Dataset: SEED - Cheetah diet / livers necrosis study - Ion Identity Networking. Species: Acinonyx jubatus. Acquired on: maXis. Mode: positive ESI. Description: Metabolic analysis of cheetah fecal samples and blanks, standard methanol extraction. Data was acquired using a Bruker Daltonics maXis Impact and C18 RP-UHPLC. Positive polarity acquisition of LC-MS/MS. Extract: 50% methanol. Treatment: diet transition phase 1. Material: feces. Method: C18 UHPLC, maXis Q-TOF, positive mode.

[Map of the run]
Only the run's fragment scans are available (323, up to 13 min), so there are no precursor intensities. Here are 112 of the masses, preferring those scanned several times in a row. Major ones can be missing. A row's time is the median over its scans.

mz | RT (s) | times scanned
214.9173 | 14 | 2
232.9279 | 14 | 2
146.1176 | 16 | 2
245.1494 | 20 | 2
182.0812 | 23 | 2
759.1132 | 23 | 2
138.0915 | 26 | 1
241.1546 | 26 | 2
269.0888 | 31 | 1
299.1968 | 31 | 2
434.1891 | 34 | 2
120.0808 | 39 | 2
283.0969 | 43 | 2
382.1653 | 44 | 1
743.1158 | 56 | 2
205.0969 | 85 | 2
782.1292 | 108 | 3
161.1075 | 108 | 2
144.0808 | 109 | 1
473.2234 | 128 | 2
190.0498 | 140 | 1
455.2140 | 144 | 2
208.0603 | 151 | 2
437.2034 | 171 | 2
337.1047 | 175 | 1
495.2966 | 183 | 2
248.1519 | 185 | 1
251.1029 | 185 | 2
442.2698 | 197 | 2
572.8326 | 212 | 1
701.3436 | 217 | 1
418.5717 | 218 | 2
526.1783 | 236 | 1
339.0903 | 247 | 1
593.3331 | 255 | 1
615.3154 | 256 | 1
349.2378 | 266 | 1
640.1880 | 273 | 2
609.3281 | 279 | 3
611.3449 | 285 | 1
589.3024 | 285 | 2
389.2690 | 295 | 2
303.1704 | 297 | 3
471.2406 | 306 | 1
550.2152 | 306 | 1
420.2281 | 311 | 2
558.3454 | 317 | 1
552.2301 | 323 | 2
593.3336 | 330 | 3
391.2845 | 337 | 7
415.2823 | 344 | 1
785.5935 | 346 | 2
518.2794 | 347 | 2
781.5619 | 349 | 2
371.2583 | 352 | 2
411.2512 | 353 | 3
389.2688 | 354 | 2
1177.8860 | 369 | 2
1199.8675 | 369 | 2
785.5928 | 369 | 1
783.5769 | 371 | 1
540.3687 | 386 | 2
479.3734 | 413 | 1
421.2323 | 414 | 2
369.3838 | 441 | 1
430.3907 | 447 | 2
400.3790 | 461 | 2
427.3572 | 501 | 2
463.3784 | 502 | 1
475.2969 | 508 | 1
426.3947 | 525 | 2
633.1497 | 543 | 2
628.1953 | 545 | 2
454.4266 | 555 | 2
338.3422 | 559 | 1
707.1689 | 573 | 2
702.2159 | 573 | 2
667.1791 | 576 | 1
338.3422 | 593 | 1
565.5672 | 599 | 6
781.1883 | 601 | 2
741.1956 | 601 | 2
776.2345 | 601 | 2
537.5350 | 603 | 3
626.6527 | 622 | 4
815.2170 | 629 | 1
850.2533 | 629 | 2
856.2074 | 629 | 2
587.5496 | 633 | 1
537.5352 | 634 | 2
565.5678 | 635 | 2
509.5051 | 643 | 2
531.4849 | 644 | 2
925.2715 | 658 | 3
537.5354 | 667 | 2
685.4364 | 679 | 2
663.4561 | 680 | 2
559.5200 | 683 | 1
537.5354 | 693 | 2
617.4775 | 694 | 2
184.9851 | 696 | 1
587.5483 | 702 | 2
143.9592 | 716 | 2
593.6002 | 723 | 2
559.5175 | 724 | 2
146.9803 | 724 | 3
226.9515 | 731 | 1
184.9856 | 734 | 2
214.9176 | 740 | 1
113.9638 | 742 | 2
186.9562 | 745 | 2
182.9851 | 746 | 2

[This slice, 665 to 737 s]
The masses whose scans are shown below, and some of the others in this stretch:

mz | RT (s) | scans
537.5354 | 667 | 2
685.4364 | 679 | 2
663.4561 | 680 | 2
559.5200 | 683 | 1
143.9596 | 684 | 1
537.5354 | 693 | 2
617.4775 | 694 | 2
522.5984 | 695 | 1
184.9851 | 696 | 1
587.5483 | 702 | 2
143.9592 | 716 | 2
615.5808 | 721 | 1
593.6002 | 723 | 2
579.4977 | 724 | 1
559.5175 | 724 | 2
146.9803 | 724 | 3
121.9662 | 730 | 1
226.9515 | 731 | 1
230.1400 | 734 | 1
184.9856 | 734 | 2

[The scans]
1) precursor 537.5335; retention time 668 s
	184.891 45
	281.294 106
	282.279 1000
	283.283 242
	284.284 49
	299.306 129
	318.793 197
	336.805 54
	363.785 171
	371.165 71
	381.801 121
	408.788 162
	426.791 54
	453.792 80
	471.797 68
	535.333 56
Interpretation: [M+H]+ of C34H68N2O2; a weak lead is N-[2-(hexadecanoylamino)ethyl]hexadecanamide, CCCCCCCCCCCCCCCC(=O)NCCNC(=O)CCCCCCCCCCCCCCC or something close to it. Class: Fatty Acyls.
Fragment ions:
- 299.306: C18H39N2O+
- 282.279: C18H36NO+

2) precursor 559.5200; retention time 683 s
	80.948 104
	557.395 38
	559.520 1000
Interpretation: Reads as inorganic or metal-containing ion. This scan alone may not settle the call.

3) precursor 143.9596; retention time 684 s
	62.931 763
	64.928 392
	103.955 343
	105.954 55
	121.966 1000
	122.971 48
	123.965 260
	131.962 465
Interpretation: Reads as inorganic or metal-containing ion.

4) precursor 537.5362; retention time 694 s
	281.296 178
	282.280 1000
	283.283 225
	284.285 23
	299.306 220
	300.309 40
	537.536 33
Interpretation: [M+H]+ of C34H68N2O2; a weak lead is N-[2-(hexadecanoylamino)ethyl]hexadecanamide, CCCCCCCCCCCCCCCC(=O)NCCNC(=O)CCCCCCCCCCCCCCC or something close to it. Class: Fatty Acyls.
Fragment ions:
- 537.536: precursor
- 299.306: C18H39N2O+
- 282.280: C18H36NO+
- 281.296: C18H37N2+

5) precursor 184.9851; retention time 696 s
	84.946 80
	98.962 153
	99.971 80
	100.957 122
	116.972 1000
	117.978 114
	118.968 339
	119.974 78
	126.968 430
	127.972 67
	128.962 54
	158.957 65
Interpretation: Reads as inorganic or metal-containing ion.

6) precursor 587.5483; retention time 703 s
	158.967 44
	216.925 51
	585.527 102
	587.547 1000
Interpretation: Reads as inorganic or metal-containing ion. This scan alone may not settle the call.

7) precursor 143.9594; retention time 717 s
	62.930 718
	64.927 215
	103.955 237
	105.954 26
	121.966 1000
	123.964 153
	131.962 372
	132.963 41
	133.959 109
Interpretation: Reads as inorganic or metal-containing ion.

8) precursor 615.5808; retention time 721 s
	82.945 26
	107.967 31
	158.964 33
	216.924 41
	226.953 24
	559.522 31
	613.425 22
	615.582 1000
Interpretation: Reads as inorganic or metal-containing ion.

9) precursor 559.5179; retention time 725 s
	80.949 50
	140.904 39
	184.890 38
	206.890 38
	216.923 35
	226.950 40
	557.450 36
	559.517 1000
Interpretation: Reads as inorganic or metal-containing ion.

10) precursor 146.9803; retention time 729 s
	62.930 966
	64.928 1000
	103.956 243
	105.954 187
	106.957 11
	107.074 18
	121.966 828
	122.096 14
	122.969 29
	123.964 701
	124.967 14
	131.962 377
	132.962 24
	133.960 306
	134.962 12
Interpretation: Reads as inorganic or metal-containing ion.

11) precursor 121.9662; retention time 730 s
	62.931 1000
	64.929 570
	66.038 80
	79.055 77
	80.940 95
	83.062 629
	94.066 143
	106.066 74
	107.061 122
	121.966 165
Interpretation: Reads as inorganic or metal-containing ion. This scan alone may not settle the call.

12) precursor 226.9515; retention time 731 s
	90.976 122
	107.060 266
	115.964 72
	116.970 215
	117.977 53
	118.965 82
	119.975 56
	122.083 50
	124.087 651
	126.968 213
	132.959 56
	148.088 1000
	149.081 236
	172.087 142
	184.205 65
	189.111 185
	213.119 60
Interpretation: Reads as salt cluster ion. This scan alone may not settle the call.

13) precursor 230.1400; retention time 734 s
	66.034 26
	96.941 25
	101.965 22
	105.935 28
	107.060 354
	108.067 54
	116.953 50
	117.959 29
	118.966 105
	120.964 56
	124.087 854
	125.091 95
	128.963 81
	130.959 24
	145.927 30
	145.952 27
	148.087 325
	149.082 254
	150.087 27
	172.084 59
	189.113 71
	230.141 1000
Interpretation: Tentative composition C12H16N5+. This scan alone may not settle the call.
Fragment ions:
- 230.141: precursor
- 189.113: C10H13N4+
- 149.082: C7H9N4+
- 148.087: C8H10N3+
- 124.087: C6H10N3+
- 107.060: C6H7N2+

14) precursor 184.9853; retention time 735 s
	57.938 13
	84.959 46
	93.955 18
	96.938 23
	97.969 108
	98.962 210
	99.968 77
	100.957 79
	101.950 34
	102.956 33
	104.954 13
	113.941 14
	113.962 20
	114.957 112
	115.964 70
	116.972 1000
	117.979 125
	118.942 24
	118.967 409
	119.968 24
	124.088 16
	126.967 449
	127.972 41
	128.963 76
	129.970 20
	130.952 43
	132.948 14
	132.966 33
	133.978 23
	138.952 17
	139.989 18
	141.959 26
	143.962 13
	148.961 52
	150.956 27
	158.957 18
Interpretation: Reads as inorganic or metal-containing ion.

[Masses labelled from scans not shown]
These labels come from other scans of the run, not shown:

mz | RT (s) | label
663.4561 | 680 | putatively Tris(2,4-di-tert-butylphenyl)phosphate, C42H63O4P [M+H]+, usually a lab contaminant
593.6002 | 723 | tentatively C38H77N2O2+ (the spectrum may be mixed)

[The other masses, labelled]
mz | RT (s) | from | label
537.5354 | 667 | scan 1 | tentatively N-[2-(hexadecanoylamino)ethyl]hexadecanamide or an isomer, C34H68N2O2 [M+H]+, usually a lab contaminant
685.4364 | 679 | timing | probably [M+Na]+ of the molecule that gives 663.4561 (putatively Tris(2,4-di-tert-butylphenyl)phosphate), usually a lab contaminant
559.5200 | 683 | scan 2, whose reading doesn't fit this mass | not assigned
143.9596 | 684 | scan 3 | probably an inorganic or metal-containing ion
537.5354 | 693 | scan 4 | tentatively N-[2-(hexadecanoylamino)ethyl]hexadecanamide or an isomer, C34H68N2O2 [M+H]+, usually a lab contaminant
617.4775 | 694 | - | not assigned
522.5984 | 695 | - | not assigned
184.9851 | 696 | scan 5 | probably an inorganic or metal-containing ion
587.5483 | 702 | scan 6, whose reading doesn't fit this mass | not assigned
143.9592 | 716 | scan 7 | probably an inorganic or metal-containing ion
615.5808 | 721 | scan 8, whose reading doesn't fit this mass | not assigned
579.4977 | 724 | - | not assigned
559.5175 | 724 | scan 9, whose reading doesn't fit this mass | not assigned
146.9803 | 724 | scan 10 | probably an inorganic or metal-containing ion
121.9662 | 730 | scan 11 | probably an inorganic or metal-containing ion
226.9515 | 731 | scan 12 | probably a salt cluster ion
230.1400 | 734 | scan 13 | tentatively C12H16N5+
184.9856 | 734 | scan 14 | probably an inorganic or metal-containing ion

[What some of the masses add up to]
- At 680 s, 2 masses probably come from one molecule, putatively Tris(2,4-di-tert-butylphenyl)phosphate (C42H63O4P), usually a lab contaminant: 663.4561 [M+H]+ and 685.4364 [M+Na]+.